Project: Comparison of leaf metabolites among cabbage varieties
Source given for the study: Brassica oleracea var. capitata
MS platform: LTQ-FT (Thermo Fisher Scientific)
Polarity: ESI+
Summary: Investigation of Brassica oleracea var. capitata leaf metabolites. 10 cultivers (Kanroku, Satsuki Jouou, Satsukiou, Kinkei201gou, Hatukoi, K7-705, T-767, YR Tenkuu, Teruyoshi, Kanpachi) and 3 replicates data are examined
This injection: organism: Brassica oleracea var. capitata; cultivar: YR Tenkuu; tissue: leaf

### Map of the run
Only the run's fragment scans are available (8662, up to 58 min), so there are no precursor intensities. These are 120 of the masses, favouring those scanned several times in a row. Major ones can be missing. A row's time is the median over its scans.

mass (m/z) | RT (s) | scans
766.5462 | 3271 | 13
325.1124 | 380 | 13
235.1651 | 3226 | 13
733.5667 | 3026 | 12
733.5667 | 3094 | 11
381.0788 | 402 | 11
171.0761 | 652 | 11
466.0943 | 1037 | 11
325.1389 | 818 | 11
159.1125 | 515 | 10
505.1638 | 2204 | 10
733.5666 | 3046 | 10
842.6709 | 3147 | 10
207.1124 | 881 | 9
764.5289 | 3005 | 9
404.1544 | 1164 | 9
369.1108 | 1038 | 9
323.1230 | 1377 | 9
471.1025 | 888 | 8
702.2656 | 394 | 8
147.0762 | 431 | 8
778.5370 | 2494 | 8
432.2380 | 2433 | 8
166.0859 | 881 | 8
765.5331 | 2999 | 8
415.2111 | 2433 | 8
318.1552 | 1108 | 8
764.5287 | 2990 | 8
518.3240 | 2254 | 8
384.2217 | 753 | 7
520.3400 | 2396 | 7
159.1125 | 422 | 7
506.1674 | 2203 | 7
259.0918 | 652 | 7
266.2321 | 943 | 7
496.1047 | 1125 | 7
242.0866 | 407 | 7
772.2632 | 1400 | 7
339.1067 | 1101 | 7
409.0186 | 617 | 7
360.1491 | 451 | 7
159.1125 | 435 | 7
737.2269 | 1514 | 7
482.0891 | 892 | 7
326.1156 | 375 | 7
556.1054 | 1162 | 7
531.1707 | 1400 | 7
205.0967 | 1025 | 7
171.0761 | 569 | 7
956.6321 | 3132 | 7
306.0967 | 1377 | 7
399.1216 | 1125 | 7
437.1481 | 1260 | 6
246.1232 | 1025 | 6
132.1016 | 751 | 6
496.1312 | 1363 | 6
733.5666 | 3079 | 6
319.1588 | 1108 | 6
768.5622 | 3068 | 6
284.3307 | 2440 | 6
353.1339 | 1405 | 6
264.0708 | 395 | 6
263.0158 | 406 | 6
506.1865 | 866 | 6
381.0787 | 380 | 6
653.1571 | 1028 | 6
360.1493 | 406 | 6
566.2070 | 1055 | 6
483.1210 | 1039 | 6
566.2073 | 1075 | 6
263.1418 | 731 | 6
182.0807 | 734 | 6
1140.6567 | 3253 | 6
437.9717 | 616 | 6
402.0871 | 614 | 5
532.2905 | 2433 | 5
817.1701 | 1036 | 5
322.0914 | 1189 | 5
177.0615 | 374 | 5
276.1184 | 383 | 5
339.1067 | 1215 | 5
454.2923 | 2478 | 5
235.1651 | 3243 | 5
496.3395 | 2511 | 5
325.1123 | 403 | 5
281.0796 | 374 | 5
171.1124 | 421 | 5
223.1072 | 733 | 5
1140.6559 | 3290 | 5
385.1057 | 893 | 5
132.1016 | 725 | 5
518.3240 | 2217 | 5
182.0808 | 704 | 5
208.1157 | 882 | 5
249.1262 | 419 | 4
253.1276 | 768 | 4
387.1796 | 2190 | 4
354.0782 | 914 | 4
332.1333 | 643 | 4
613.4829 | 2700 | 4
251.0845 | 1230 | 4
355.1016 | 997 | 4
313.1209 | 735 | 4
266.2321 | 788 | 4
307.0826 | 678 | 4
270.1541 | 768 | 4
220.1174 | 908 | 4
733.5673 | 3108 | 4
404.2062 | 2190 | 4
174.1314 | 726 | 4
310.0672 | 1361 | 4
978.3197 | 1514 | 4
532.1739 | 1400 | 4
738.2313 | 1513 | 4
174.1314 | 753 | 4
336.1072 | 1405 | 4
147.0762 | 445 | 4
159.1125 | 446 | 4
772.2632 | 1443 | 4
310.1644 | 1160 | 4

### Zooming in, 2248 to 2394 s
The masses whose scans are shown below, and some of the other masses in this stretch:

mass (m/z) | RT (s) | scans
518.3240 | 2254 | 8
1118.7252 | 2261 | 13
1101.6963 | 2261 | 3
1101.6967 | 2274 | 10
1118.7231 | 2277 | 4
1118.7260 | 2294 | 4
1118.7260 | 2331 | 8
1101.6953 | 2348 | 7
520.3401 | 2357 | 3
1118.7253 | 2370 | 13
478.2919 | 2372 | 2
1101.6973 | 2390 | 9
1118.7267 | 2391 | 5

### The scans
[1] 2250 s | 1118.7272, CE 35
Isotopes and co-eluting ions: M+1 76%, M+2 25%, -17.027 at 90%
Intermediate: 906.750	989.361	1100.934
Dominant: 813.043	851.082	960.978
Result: Best ion formula, uncertain: C60H96N9O11+. Another ion of the same compound would help confirm this. Some main peaks are unassigned, so the spectrum may be mixed.

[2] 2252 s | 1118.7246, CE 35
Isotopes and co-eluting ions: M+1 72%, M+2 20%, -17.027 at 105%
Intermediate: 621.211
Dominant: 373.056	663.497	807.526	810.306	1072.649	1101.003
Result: Best ion formula, uncertain: C60H96N9O11+. Another ion of the same compound would help confirm this. (p = 0.77)

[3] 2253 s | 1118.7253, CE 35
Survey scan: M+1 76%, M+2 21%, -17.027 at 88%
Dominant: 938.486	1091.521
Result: Best ion formula, uncertain: C60H96N9O11+. Another ion of the same compound would help confirm this. Some main peaks are unassigned, so the spectrum may be mixed.

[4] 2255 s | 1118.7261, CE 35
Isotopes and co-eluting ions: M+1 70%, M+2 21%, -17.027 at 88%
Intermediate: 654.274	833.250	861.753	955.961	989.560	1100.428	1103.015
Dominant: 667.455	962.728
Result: Best ion formula, uncertain: C60H96N9O11+. Another ion of the same compound would help confirm this. (p = 0.63).
Peak formulas, by exact mass: 654.274 = C32H40N5O10+ | 861.753 = C57H93N6+

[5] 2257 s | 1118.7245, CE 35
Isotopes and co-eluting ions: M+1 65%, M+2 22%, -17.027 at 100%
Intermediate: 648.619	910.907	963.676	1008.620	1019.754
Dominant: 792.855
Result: Best ion formula, uncertain: C60H96N9O11+. Another ion of the same compound would help confirm this. Some main peaks are unassigned, so the spectrum may be mixed.

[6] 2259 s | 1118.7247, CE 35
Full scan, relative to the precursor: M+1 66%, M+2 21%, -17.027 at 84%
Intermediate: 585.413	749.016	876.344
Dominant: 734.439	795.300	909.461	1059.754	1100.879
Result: Best ion formula, uncertain: C60H96N9O11+. Another ion of the same compound would help confirm this. Some main peaks are unassigned, so the spectrum may be mixed.

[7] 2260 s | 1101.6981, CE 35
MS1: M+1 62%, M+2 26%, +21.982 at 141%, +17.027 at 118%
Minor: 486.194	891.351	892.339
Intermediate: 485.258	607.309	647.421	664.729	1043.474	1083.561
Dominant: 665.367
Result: [M+H]+ of C60H92N8O11; a weak lead is Aureobasidin A, CCC(C)C1NC(=O)C2CCCN2C(=O)C(Cc2ccccc2)N(C)C(=O)C(Cc2ccccc2)NC(=O)C(C(C)C)N(C)C(=O)C(C(C)CC)OC(=O)C(C(C)(C)O)N(C)C(=O)C(CC(C)C)NC(=O)C(C(C)C)N(C)C1=O or something close to it. A better scan would help confirm this. (p = 0.52)

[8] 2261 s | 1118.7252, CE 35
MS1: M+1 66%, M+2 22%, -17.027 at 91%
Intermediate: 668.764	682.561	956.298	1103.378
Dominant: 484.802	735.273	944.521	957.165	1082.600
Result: Best ion formula, uncertain: C60H96N9O11+. Another ion of the same compound would help confirm this. Some main peaks are unassigned, so the spectrum may be mixed.

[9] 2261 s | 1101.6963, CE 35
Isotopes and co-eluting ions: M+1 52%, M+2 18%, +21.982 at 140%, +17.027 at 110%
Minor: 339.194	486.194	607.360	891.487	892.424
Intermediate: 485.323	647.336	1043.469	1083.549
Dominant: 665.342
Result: [M+H]+ of C60H92N8O11; a weak lead is Aureobasidin A, CCC(C)C1NC(=O)C2CCCN2C(=O)C(Cc2ccccc2)N(C)C(=O)C(Cc2ccccc2)NC(=O)C(C(C)C)N(C)C(=O)C(C(C)CC)OC(=O)C(C(C)(C)O)N(C)C(=O)C(CC(C)C)NC(=O)C(C(C)C)N(C)C1=O or something close to it. A better scan would help confirm this. (p = 0.52).
Peak formulas, by exact mass: 891.487 = C47H67N6O11+

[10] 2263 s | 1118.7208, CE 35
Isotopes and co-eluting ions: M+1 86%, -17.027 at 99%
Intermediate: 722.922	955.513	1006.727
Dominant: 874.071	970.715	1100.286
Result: Best ion formula, uncertain: C60H96N9O11+. Another ion of the same compound would help confirm this. Some main peaks are unassigned, so the spectrum may be mixed.

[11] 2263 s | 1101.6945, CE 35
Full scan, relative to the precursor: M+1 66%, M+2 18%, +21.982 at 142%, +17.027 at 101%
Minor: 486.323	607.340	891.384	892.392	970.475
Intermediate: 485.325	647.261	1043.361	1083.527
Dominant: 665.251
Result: [M+H]+ of C60H92N8O11; a weak lead is Aureobasidin A, CCC(C)C1NC(=O)C2CCCN2C(=O)C(Cc2ccccc2)N(C)C(=O)C(Cc2ccccc2)NC(=O)C(C(C)C)N(C)C(=O)C(C(C)CC)OC(=O)C(C(C)(C)O)N(C)C(=O)C(CC(C)C)NC(=O)C(C(C)C)N(C)C1=O or something close to it. A better scan would help confirm this. (p = 0.52)

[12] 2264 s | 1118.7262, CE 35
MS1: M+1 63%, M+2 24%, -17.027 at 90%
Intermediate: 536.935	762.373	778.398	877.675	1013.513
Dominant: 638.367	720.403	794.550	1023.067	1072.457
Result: [M+NH4]+ of C60H92N8O11; a weak lead is Aureobasidin A, CCC(C)C1NC(=O)C2CCCN2C(=O)C(Cc2ccccc2)N(C)C(=O)C(Cc2ccccc2)NC(=O)C(C(C)C)N(C)C(=O)C(C(C)CC)OC(=O)C(C(C)(C)O)N(C)C(=O)C(CC(C)C)NC(=O)C(C(C)C)N(C)C1=O or something close to it. Another ion of the same compound would help confirm this. (p = 0.52)

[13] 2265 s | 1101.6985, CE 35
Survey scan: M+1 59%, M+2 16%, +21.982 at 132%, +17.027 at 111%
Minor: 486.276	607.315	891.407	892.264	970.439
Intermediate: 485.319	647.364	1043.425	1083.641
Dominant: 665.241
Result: [M+H]+ of C60H92N8O11; a weak lead is Aureobasidin A, CCC(C)C1NC(=O)C2CCCN2C(=O)C(Cc2ccccc2)N(C)C(=O)C(Cc2ccccc2)NC(=O)C(C(C)C)N(C)C(=O)C(C(C)CC)OC(=O)C(C(C)(C)O)N(C)C(=O)C(CC(C)C)NC(=O)C(C(C)C)N(C)C1=O or something close to it. A better scan would help confirm this. (p = 0.52).
Peak formulas, by exact mass: 665.241 = C33H37N4O11+

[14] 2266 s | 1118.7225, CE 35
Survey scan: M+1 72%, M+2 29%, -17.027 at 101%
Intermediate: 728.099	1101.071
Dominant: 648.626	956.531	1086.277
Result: Best ion formula, uncertain: C60H96N9O11+. Another ion of the same compound would help confirm this. Some main peaks are unassigned, so the spectrum may be mixed.

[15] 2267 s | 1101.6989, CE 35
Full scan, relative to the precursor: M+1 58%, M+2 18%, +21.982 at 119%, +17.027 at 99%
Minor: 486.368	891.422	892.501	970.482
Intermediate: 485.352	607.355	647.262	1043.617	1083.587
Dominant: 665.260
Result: [M+H]+ of C60H92N8O11; a weak lead is Aureobasidin A, CCC(C)C1NC(=O)C2CCCN2C(=O)C(Cc2ccccc2)N(C)C(=O)C(Cc2ccccc2)NC(=O)C(C(C)C)N(C)C(=O)C(C(C)CC)OC(=O)C(C(C)(C)O)N(C)C(=O)C(CC(C)C)NC(=O)C(C(C)C)N(C)C1=O or something close to it. A better scan would help confirm this. (p = 0.52).
Peak formulas, by exact mass: 665.260 = C32H37N6O10+ | 892.501 = C48H70N5O11+ | 1043.617 = C56H83N8O11+ loss of C4H10

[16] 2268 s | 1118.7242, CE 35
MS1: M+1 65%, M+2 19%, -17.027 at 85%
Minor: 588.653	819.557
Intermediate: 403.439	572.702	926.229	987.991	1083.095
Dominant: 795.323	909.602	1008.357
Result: Best ion formula, uncertain: C60H96N9O11+. Another ion of the same compound would help confirm this. Some main peaks are unassigned, so the spectrum may be mixed.

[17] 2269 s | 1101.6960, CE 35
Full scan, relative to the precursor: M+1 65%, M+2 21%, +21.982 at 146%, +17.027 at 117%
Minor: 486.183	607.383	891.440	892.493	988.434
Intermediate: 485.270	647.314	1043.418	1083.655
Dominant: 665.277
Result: [M+H]+ of C60H92N8O11; a weak lead is Aureobasidin A, CCC(C)C1NC(=O)C2CCCN2C(=O)C(Cc2ccccc2)N(C)C(=O)C(Cc2ccccc2)NC(=O)C(C(C)C)N(C)C(=O)C(C(C)CC)OC(=O)C(C(C)(C)O)N(C)C(=O)C(CC(C)C)NC(=O)C(C(C)C)N(C)C1=O or something close to it. (p = 0.56)

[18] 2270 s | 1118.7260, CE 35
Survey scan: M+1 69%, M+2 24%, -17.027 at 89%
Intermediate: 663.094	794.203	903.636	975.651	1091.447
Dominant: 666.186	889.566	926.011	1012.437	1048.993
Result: Best ion formula, uncertain: C60H96N9O11+. Another ion of the same compound would help confirm this. Some main peaks are unassigned, so the spectrum may be mixed.

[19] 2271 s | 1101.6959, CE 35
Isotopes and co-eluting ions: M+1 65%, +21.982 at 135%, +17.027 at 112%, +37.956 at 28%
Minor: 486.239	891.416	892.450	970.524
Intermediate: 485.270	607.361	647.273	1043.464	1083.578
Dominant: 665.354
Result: [M+H]+ of C60H92N8O11; a weak lead is Aureobasidin A, CCC(C)C1NC(=O)C2CCCN2C(=O)C(Cc2ccccc2)N(C)C(=O)C(Cc2ccccc2)NC(=O)C(C(C)C)N(C)C(=O)C(C(C)CC)OC(=O)C(C(C)(C)O)N(C)C(=O)C(CC(C)C)NC(=O)C(C(C)C)N(C)C1=O or something close to it. A better scan would help confirm this. (p = 0.52)

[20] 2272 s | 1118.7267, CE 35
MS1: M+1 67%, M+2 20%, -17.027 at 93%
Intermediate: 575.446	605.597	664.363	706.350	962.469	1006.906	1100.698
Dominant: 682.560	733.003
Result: [M+NH4]+ of C60H92N8O11; a weak lead is Aureobasidin A, CCC(C)C1NC(=O)C2CCCN2C(=O)C(Cc2ccccc2)N(C)C(=O)C(Cc2ccccc2)NC(=O)C(C(C)C)N(C)C(=O)C(C(C)CC)OC(=O)C(C(C)(C)O)N(C)C(=O)C(CC(C)C)NC(=O)C(C(C)C)N(C)C1=O or something close to it. Another ion of the same compound would help confirm this. (p = 0.52)

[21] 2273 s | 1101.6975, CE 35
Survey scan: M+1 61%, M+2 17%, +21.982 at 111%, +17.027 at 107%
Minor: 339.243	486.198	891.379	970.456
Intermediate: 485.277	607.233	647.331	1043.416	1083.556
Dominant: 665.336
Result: [M+H]+ of C60H92N8O11; a weak lead is Aureobasidin A, CCC(C)C1NC(=O)C2CCCN2C(=O)C(Cc2ccccc2)N(C)C(=O)C(Cc2ccccc2)NC(=O)C(C(C)C)N(C)C(=O)C(C(C)CC)OC(=O)C(C(C)(C)O)N(C)C(=O)C(CC(C)C)NC(=O)C(C(C)C)N(C)C1=O or something close to it. A better scan would help confirm this. (p = 0.52)

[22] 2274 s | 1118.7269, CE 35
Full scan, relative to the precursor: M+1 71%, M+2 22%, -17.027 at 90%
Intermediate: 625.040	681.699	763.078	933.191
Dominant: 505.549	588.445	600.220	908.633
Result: Best ion formula, uncertain: C60H96N9O11+. Another ion of the same compound would help confirm this. Some main peaks are unassigned, so the spectrum may be mixed.

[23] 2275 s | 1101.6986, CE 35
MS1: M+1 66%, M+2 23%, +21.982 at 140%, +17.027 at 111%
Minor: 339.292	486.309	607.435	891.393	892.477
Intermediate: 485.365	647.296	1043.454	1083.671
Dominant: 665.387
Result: [M+H]+ of C60H92N8O11; a weak lead is Aureobasidin A, CCC(C)C1NC(=O)C2CCCN2C(=O)C(Cc2ccccc2)N(C)C(=O)C(Cc2ccccc2)NC(=O)C(C(C)C)N(C)C(=O)C(C(C)CC)OC(=O)C(C(C)(C)O)N(C)C(=O)C(CC(C)C)NC(=O)C(C(C)C)N(C)C1=O or something close to it. (p = 0.56).
Peak formulas, by exact mass: 892.477 = C46H66N7O11+

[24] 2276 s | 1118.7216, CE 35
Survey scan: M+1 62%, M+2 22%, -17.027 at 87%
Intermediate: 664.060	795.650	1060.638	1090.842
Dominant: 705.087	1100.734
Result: Best ion formula, uncertain: C60H96N9O11+. Another ion of the same compound would help confirm this. Some main peaks are unassigned, so the spectrum may be mixed.

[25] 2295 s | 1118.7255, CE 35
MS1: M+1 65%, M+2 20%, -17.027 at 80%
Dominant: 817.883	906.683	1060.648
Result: Best ion formula, uncertain: C60H96N9O11+. Another ion of the same compound would help confirm this. (p = 0.82).
Peak formulas, by exact mass: 1060.648 = C56H86N9O11+ loss of C4H10

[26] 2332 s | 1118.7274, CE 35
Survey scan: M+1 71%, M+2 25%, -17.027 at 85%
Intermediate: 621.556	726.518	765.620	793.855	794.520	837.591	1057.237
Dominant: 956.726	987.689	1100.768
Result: Best ion formula, uncertain: C60H96N9O11+. Another ion of the same compound would help confirm this. (p = 0.83)

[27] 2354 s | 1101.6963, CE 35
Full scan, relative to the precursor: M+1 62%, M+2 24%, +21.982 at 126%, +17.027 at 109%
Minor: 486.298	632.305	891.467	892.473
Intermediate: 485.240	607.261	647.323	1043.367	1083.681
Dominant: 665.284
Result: [M+H]+ of C60H92N8O11; a weak lead is Aureobasidin A, CCC(C)C1NC(=O)C2CCCN2C(=O)C(Cc2ccccc2)N(C)C(=O)C(Cc2ccccc2)NC(=O)C(C(C)C)N(C)C(=O)C(C(C)CC)OC(=O)C(C(C)(C)O)N(C)C(=O)C(CC(C)C)NC(=O)C(C(C)C)N(C)C1=O or something close to it. A better scan would help confirm this. (p = 0.52).
Peak formulas, by exact mass: 891.467 = C45H63N8O11+ | 1083.681 = C60H91N8O10+ loss of H2O

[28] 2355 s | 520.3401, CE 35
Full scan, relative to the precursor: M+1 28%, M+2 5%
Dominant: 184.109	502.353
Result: A weak lead: LPC 18:2, C26H50NO7P, [M+H]+. A better scan would help confirm this. (p = 0.67).
Peak formulas, by exact mass: 184.109 = C6H19NO3P+

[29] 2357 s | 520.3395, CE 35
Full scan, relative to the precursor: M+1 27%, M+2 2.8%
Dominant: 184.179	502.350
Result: Best ion formula, uncertain: C26H51NO7P+. A better scan would help confirm this. Some main peaks are unassigned, so the spectrum may be mixed.

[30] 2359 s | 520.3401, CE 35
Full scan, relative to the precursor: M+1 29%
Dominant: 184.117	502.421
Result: Best ion formula, uncertain: C26H51NO7P+. A better scan would help confirm this. Some main peaks are unassigned, so the spectrum may be mixed.

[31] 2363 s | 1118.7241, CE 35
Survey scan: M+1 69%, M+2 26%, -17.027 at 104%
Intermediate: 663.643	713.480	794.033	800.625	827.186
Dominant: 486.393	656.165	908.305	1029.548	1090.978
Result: Best ion formula, uncertain: C60H96N9O11+. Another ion of the same compound would help confirm this. Some main peaks are unassigned, so the spectrum may be mixed.

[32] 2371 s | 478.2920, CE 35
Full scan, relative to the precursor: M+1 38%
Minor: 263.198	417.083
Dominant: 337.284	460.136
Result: Best ion formula, uncertain: C23H45NO7P+. A better scan would help confirm this. Some main peaks are unassigned, so the spectrum may be mixed.

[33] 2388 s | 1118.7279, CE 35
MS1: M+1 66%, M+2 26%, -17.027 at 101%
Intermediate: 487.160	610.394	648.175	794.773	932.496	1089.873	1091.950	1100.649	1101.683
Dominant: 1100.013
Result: Best ion formula, uncertain: C60H96N9O11+. Another ion of the same compound would help confirm this. Some main peaks are unassigned, so the spectrum may be mixed.

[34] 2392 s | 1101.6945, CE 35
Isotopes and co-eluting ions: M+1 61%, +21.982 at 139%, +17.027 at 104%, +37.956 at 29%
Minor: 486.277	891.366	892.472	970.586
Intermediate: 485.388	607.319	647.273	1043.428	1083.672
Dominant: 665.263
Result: [M+H]+ of C60H92N8O11; a weak lead is Aureobasidin A, CCC(C)C1NC(=O)C2CCCN2C(=O)C(Cc2ccccc2)N(C)C(=O)C(Cc2ccccc2)NC(=O)C(C(C)C)N(C)C(=O)C(C(C)CC)OC(=O)C(C(C)(C)O)N(C)C(=O)C(CC(C)C)NC(=O)C(C(C)C)N(C)C1=O or something close to it. A better scan would help confirm this. (p = 0.52).
Peak formulas, by exact mass: 665.263 = C31H37N8O9+

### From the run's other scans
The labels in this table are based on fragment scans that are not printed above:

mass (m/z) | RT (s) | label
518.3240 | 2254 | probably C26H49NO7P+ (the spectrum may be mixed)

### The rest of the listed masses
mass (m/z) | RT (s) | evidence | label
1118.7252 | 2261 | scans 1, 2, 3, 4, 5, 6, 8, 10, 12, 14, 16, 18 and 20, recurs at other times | tentatively Aureobasidin A or an isomer, C60H92N8O11 [M+NH4]+ (perhaps background, or a peak's tail)
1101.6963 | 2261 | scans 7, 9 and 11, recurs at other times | tentatively Aureobasidin A or an isomer, C60H92N8O11 [M+H]+ (perhaps background, or a peak's tail)
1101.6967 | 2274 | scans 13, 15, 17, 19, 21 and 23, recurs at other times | tentatively Aureobasidin A or an isomer, C60H92N8O11 [M+H]+ (perhaps background, or a peak's tail)
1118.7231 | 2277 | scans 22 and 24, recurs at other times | tentatively C60H96N9O11+ (the spectrum may be mixed) (perhaps background, or a peak's tail)
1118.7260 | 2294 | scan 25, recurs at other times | tentatively C60H96N9O11+ (perhaps background, or a peak's tail)
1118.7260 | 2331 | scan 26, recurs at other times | tentatively C60H96N9O11+ (perhaps background, or a peak's tail)
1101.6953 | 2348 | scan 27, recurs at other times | tentatively Aureobasidin A or an isomer, C60H92N8O11 [M+H]+ (perhaps background, or a peak's tail)
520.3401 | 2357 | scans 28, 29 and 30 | tentatively LPC 18:2, C26H50NO7P [M+H]+
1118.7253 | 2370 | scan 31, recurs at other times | tentatively C60H96N9O11+ (the spectrum may be mixed) (perhaps background, or a peak's tail)
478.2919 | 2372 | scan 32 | tentatively C23H45NO7P+ (the spectrum may be mixed)
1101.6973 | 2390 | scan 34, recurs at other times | tentatively Aureobasidin A or an isomer, C60H92N8O11 [M+H]+ (perhaps background, or a peak's tail)
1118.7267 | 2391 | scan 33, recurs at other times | tentatively C60H96N9O11+ (the spectrum may be mixed) (perhaps background, or a peak's tail)